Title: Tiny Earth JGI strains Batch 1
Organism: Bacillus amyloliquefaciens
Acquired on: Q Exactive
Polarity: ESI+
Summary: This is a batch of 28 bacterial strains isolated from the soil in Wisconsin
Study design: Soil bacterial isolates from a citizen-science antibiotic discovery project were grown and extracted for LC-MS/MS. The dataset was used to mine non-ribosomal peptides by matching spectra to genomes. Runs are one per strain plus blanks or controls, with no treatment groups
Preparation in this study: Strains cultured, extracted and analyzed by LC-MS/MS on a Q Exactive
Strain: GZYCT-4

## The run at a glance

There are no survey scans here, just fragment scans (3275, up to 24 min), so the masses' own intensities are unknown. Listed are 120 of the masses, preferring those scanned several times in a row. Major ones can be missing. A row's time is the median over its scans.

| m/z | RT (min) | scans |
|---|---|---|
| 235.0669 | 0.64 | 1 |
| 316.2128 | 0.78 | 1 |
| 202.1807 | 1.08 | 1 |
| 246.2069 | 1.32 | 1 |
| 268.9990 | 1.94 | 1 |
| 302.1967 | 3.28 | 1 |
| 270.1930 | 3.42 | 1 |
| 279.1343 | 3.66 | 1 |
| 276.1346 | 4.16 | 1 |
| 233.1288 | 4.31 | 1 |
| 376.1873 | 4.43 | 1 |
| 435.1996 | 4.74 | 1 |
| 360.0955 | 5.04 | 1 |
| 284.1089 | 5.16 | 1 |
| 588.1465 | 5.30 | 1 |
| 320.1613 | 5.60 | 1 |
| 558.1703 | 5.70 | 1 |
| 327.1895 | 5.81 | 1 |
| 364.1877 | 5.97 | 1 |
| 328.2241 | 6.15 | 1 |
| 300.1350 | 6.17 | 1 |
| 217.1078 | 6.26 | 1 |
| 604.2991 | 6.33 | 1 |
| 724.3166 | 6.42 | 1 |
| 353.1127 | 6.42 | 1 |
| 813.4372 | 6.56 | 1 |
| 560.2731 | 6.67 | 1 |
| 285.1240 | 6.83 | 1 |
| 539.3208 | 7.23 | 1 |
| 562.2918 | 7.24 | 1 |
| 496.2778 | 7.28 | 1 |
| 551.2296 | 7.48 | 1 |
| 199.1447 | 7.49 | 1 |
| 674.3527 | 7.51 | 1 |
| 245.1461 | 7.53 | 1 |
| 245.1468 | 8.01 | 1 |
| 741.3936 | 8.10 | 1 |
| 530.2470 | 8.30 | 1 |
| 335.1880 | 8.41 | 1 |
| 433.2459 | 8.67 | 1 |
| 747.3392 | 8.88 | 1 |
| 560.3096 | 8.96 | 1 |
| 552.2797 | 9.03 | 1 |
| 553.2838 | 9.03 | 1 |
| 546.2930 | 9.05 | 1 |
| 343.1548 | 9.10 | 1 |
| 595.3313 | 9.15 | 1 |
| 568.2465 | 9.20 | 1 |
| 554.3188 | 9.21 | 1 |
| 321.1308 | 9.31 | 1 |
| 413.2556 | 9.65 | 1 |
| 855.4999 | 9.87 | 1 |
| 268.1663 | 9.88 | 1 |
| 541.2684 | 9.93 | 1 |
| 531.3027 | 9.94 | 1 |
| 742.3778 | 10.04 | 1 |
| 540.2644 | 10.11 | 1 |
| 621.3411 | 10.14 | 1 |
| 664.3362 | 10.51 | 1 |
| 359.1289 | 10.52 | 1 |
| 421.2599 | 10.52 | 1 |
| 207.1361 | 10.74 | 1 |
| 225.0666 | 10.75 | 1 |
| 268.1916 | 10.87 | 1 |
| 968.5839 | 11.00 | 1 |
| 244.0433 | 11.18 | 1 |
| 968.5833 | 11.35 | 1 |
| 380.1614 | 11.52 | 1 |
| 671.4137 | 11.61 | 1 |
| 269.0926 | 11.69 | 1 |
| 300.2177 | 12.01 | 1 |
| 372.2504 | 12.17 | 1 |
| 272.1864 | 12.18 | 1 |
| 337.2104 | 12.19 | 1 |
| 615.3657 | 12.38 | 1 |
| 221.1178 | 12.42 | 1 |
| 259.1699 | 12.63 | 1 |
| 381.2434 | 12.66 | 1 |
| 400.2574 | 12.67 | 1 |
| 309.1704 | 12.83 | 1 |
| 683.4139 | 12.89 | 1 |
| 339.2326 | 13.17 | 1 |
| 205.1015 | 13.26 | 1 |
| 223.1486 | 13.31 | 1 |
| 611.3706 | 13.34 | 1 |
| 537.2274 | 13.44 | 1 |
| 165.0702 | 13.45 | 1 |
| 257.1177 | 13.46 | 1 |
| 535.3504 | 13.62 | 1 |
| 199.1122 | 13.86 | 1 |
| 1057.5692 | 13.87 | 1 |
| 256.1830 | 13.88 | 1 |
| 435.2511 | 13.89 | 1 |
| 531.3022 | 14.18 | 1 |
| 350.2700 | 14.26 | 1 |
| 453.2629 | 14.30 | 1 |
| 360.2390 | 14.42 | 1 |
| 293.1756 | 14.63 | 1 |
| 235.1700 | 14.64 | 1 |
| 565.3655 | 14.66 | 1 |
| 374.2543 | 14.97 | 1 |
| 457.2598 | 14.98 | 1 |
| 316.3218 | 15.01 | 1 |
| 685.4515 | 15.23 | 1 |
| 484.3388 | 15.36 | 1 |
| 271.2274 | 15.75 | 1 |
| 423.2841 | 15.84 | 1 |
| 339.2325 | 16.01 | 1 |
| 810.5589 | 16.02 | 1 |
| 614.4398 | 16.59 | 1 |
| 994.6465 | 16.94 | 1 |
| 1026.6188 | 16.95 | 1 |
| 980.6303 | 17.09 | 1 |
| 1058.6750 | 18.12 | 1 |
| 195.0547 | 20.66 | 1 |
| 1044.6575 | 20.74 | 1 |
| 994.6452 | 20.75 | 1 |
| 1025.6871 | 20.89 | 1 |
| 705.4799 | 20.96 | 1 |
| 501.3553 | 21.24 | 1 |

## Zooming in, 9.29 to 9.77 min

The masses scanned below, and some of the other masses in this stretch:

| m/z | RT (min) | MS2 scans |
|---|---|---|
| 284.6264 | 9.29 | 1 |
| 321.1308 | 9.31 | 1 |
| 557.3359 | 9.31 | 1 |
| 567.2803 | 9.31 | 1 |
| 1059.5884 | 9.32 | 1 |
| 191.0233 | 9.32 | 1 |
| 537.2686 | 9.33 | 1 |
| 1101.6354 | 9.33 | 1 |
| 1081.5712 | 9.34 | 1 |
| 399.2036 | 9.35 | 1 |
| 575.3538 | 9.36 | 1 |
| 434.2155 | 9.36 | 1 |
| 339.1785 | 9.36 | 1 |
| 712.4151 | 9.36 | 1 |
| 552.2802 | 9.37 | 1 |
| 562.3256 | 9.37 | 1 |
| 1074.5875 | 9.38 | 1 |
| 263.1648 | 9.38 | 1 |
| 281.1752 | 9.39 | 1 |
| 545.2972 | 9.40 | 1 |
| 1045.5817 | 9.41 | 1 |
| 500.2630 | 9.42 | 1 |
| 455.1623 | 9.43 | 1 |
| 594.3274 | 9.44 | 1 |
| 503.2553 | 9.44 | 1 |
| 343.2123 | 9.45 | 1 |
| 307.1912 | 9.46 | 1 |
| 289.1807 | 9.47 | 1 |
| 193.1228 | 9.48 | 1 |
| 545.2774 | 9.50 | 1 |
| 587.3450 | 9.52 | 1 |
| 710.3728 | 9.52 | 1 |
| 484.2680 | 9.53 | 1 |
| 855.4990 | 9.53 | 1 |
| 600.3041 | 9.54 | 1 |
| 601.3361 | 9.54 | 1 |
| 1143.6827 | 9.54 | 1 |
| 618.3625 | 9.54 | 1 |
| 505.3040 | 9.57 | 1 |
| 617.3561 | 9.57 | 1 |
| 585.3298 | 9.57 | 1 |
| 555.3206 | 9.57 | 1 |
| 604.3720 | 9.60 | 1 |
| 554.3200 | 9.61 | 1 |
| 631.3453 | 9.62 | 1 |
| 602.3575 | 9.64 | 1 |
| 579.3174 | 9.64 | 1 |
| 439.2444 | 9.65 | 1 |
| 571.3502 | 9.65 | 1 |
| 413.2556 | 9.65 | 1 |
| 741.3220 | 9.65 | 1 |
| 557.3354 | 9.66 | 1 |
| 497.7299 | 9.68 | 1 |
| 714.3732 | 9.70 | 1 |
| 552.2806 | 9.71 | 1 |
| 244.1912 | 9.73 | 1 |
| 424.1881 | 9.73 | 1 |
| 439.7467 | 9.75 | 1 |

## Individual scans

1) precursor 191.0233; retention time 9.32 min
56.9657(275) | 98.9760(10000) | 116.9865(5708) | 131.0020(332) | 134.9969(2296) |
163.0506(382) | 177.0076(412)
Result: Likely calcium adduct ion: CaC5H11O5+.

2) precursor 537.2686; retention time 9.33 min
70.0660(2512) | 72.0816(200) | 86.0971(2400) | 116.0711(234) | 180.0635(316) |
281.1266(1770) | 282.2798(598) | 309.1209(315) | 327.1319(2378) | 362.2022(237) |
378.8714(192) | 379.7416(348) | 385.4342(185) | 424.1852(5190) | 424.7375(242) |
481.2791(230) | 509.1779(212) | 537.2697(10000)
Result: Ion C24H37N6O8+, likely [M+H]+ of C24H36N6O8; structure open. A better scan would help confirm this.

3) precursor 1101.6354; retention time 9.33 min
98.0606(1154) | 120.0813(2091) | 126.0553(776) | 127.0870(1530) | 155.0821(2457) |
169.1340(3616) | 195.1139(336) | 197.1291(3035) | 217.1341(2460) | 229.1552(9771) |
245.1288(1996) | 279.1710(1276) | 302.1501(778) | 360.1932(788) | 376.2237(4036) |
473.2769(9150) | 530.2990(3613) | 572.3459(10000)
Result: Small ions: 169.1340 C9H17N2O+, 155.0821 C7H11N2O2+, 127.0870 C6H11N2O+, 120.0813 C8H10N+, 98.0606 C5H8NO+. Possible markers: 120.0813 (phenylalanine immonium). Formula: undetermined. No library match.

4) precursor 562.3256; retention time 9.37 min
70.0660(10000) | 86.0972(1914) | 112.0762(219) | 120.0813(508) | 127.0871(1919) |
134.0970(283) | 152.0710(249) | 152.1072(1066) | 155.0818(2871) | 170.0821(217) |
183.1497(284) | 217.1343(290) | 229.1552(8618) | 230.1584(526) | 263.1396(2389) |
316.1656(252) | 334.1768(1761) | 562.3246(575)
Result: Ion C28H44N5O7+, likely [M+H]+ of C28H43N5O7; structure open.

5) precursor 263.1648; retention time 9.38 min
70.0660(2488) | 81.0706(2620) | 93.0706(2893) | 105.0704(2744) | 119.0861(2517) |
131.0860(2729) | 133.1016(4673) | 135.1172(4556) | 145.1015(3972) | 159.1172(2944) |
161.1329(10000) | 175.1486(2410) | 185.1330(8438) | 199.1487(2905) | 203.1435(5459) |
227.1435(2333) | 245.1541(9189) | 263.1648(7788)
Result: Precursor ion composition C16H23O3+; no structure assigned.

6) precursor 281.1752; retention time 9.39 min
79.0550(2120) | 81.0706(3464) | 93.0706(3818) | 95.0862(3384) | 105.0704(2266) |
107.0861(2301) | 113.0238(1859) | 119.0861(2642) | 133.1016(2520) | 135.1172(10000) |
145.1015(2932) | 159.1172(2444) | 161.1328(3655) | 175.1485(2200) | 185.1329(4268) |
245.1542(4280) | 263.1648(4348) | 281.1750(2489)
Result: Ion C16H25O4+, likely [M+H]+ of C16H24O4; structure open.
Ranked candidates for C16H24O4 [M+H]+:
CC1CCCC=CC2CC(O)CC2C(O)C=CC(=O)O1: 0.25
not listed: 0.75

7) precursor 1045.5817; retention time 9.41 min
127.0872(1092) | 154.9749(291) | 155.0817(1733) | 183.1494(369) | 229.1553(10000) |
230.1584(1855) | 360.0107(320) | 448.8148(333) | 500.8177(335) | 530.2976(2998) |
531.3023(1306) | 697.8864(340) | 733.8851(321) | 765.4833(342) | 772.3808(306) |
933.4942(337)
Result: Small ions: 155.0817 C7H11N2O2+, 127.0872 C6H11N2O+. Formula: undetermined. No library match.

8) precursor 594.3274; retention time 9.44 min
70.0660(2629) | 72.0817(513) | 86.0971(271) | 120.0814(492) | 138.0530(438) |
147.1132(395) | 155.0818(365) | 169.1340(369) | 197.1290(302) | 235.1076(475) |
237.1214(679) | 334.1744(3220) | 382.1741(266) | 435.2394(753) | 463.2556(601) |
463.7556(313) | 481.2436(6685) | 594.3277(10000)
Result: Ion C30H45N5NaO6+, likely [M+Na]+ of C30H45N5O6; structure open. Class: Polypeptides.
Ranked candidates for C30H45N5O6 [M+Na]+:
CCC(C)C(NC(=O)C(Cc1ccccc1)NC(=O)C1CCCN1C(=O)C1CCCN1C(=O)C(N)C(C)C)C(=O)O (in silico): 0.09
CC(C)CC(NC(=O)C(Cc1ccccc1)NC(=O)C1CCCN1C(=O)C1CCCN1C(=O)C(N)C(C)C)C(=O)O: 0.08
not listed: 0.83

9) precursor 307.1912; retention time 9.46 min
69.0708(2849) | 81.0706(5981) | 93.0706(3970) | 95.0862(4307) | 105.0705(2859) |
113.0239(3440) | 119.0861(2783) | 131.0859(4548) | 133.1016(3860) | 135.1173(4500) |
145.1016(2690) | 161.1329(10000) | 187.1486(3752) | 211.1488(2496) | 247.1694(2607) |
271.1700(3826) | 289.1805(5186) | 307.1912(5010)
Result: Neutral losses: H2O to 289.1805, 2 H2O to 271.1700, C2H4O2 to 247.1694, C6H10O4 to 161.1329. Small ions: 161.1329 C12H17+, 135.1173 C10H15+, 131.0859 C10H11+, 95.0862 C7H11+, 81.0706 C6H9+. Formula: undetermined. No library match.

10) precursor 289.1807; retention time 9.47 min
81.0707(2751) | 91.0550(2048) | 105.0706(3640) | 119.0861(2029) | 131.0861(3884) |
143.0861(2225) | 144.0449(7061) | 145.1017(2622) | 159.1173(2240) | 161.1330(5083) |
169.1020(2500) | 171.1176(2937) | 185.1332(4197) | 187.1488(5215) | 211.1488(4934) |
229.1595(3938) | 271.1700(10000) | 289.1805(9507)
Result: Neutral losses: H2O to 271.1700, C2H4O2 to 229.1595. Small ions: 171.1176 C13H15+, 161.1330 C12H17+, 145.1017 C11H13+, 131.0861 C10H11+, 105.0706 C8H9+. Formula: undetermined. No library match.

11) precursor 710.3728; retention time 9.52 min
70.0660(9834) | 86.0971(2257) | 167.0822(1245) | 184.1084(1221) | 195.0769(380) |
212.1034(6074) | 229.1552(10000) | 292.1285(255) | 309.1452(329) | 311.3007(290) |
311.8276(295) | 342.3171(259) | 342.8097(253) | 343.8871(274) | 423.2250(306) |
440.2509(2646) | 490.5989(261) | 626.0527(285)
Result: Ion C32H52N7O11+, likely [M+H]+ of C32H51N7O11; structure open. Class: Peptidomimetics.

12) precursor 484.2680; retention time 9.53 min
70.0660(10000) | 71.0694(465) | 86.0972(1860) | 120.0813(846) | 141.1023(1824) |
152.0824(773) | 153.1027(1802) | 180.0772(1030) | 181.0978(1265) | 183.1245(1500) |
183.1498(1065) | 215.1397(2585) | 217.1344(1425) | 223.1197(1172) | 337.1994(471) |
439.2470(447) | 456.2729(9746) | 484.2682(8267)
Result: Ion C24H34N7O4+, likely [M+H]+ of C24H33N7O4; structure open. Class: Carboxylic acids and derivatives.

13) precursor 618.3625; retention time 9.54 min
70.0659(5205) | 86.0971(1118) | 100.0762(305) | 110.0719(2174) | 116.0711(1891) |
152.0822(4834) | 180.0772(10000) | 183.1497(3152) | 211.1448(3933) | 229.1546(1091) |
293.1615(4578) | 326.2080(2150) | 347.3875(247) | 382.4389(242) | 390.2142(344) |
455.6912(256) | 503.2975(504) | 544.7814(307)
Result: Ion C30H48N7O7+, likely [M+H]+ of C30H47N7O7; structure open. Class: Polypeptides.

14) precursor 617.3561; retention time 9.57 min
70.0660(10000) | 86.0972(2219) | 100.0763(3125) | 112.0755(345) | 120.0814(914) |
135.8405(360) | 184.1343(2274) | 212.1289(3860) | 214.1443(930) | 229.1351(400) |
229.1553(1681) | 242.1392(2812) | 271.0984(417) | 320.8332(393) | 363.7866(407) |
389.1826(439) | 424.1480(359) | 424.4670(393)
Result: Ion formula probably C32H49N4O8+.
Ranked candidates for C32H48N4O8 [M+H]+:
CC1CN(C(C)COC(=O)CCC(=O)O)C(=O)Cc2cc(NC(=O)CCN3CCOCC3)ccc2OC1CN(C)CC1CC1 (in silico): 0.04
CC(NC(=O)CCCCCCCCCCC(=O)O)C(=O)NC(C)C(=O)N1CCCC1C(=O)NC(Cc1ccccc1)C(=O)O: 0.03
CCCCCCCCCCCC(=O)NCC(=O)N1CCCC1C(=O)NC(CC(=O)O)C(=O)NC(Cc1ccccc1)C(=O)O (in silico): 0.03
not listed: 0.90

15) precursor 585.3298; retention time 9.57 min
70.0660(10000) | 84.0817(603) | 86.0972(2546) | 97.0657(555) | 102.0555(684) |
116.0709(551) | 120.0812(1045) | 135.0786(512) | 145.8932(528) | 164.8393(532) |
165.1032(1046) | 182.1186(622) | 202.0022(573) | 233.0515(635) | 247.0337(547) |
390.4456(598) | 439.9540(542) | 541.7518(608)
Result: Small ions: 165.1032 C9H13N2O+, 120.0812 C8H10N+, 116.0709 C5H10NO2+, 102.0555 C4H8NO2+, 86.0972 C5H12N+. Possible markers: 86.0972 (leucine or isoleucine immonium). Formula: undetermined. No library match.

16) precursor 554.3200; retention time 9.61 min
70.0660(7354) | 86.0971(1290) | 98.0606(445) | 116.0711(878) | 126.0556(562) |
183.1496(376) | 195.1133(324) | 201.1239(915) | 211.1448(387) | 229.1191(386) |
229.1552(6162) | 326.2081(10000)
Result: Ion C26H44N5O8+, likely [M+H]+ of C26H43N5O8; structure open. Class: Polypeptides.
Ranked candidates for C26H43N5O8 [M+H]+:
CCC(C)C(NC(=O)C1CCCN1C(=O)C1CCCN1C(=O)C(NC(=O)C(N)CC(=O)O)C(C)CC)C(=O)O (in silico): 0.11
not listed: 0.89

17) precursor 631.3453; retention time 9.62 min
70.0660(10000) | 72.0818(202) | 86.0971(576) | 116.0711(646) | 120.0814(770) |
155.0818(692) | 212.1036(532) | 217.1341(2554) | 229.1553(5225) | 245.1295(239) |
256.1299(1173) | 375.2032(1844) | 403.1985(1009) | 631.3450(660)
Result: Small ions: 155.0818 C7H11N2O2+, 120.0814 C8H10N+, 116.0711 C5H10NO2+, 86.0971 C5H12N+. Formula: undetermined. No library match.

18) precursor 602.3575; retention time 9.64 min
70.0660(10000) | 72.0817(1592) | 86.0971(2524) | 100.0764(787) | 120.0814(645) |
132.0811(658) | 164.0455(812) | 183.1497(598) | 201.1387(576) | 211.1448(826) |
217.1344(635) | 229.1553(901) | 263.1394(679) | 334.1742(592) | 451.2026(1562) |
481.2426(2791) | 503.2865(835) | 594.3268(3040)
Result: Small ions: 164.0455 C7H6N3O2+, 132.0811 C9H10N+, 120.0814 C8H10N+, 100.0764 C5H10NO+, 86.0971 C5H12N+. Possible markers: 86.0971 (leucine or isoleucine immonium). Formula: undetermined. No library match.

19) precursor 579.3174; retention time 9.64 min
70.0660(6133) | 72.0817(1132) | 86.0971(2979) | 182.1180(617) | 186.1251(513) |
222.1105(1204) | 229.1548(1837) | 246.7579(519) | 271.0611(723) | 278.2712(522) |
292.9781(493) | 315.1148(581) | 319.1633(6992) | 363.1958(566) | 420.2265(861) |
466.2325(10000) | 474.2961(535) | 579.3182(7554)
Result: Ion C30H44N4NaO6+, likely [M+Na]+ of C30H44N4O6; structure open. Class: Polypeptides. This ion alone may not settle the call.

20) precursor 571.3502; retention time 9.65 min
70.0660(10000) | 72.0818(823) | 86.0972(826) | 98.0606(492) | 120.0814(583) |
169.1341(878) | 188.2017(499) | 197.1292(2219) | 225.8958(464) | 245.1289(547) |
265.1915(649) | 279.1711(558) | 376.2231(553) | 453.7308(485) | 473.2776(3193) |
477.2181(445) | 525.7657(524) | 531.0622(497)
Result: Ion formula probably C31H47N4O6+.

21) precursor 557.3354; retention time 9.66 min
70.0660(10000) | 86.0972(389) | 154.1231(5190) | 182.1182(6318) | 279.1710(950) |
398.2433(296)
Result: Appears at about the same time as scan 19, and together they fit one molecule, C30H44N4O6, as [M+Na]+ there and [M+H]+ here. That would make the ion C30H45N4O6+.

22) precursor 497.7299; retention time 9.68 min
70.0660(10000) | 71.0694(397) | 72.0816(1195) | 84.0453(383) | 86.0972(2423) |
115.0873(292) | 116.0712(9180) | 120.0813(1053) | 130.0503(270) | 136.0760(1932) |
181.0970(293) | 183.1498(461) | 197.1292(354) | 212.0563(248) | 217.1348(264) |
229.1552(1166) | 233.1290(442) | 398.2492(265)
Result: Small ions: 136.0760 C8H10NO+, 120.0813 C8H10N+, 116.0712 C5H10NO2+, 86.0972 C5H12N+. Possible markers: 136.0760 (tyrosine immonium), 86.0972 (leucine or isoleucine immonium). Formula: undetermined. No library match.

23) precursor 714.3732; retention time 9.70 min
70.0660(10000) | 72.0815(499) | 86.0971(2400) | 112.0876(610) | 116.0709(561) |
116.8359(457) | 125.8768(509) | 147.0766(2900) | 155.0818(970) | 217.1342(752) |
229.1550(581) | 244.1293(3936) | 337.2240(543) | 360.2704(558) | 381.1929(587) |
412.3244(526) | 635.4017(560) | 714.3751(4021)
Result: Small ions: 155.0818 C7H11N2O2+, 147.0766 C5H11N2O3+, 116.0709 C5H10NO2+, 112.0876 C5H10N3+, 86.0971 C5H12N+. Possible markers: 86.0971 (leucine or isoleucine immonium). Formula: undetermined. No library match.

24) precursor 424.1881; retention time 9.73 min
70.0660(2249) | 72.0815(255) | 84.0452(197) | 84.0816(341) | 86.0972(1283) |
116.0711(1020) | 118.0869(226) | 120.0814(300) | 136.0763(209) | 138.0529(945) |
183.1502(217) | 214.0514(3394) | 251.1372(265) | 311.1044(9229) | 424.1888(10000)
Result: Ion C18H31N3NaO5S+, likely [M+Na]+ of C18H31N3O5S; structure open. Class: Carboxylic acids and derivatives.

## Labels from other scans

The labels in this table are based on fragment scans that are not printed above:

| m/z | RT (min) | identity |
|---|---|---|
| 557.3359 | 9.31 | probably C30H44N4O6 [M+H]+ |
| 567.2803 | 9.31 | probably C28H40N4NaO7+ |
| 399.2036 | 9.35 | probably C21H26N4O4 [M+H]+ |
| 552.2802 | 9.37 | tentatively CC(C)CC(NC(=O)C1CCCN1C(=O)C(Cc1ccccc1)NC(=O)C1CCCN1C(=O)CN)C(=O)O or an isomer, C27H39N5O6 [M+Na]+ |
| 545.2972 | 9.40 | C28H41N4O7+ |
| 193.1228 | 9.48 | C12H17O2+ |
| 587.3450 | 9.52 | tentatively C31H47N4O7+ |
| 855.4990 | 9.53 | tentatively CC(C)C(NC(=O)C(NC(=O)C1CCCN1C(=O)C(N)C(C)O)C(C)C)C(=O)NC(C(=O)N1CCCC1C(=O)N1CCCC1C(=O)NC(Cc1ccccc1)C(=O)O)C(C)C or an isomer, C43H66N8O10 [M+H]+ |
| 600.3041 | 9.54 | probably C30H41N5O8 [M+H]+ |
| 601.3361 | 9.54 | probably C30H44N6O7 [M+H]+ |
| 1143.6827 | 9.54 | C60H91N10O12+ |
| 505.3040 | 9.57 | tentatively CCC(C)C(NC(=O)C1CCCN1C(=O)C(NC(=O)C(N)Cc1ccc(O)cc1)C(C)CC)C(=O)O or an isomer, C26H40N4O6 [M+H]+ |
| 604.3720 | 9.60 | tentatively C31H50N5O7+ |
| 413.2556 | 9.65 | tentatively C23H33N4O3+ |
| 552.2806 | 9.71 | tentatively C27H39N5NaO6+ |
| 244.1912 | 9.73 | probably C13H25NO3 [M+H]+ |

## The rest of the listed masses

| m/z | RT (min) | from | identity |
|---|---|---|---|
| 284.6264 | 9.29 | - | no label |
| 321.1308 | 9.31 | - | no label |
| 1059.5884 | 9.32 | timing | probably [2M+H]+ of the molecule that gives 552.2802 (C27H39N5O6) |
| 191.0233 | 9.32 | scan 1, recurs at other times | probably a calcium adduct ion (perhaps background, or a peak's tail) |
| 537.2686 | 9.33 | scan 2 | probably C24H36N6O8 [M+H]+ |
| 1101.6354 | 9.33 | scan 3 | no label |
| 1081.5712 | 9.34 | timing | probably [2M+Na]+ of the molecule that gives 552.2802 (C27H39N5O6) |
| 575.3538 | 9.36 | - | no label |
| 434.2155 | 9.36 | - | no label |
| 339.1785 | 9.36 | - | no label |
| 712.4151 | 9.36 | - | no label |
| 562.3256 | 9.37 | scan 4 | probably C28H43N5O7 [M+H]+ |
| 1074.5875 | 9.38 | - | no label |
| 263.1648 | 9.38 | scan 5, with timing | probably [M+H-H2O]+ of the molecule that gives 281.1752 (C16H24O4) |
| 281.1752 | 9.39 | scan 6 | probably C16H24O4 [M+H]+ |
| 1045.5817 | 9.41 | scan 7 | no label |
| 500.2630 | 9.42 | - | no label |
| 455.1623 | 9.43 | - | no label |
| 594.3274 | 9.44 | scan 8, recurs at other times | probably C30H45N5O6 [M+Na]+ (perhaps background, or a peak's tail) |
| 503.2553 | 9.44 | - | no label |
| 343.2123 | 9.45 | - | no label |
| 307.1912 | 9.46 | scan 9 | no label |
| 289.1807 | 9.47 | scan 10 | no label |
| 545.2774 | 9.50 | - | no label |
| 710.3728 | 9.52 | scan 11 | probably C32H51N7O11 [M+H]+ |
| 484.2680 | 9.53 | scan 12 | probably C24H33N7O4 [M+H]+ |
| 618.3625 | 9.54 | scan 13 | probably C30H47N7O7 [M+H]+ |
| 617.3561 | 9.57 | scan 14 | tentatively C32H49N4O8+ |
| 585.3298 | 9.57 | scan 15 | no label |
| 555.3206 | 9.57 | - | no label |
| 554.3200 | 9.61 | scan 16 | probably C26H43N5O8 [M+H]+ |
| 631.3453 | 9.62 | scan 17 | no label |
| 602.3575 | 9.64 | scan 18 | no label |
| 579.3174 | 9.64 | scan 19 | probably C30H44N4O6 [M+Na]+ |
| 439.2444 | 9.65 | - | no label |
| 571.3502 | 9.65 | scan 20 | tentatively C31H47N4O6+ |
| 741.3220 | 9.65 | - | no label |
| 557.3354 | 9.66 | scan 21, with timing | probably [M+H]+ of the molecule that gives 579.3174 (C30H44N4O6) |
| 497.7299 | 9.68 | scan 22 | no label |
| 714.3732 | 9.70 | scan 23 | no label |
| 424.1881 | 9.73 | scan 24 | probably C18H31N3O5S [M+Na]+ |
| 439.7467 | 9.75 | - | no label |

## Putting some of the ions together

- At 9.37 min, 3 masses probably come from one molecule, tentatively CC(C)CC(NC(=O)C1CCCN1C(=O)C(Cc1ccccc1)NC(=O)C1CCCN1C(=O)CN)C(=O)O or an isomer (C27H39N5O6): 552.2802 [M+Na]+, 1059.5884 [2M+H]+ and 1081.5712 [2M+Na]+.
- At 9.39 min, 2 masses probably come from one molecule, C16H24O4: 281.1752 [M+H]+ and 263.1648 [M+H-H2O]+.
- At 9.64 min, 2 masses probably come from one molecule, C30H44N4O6: 579.3174 [M+Na]+ and 557.3354 [M+H]+.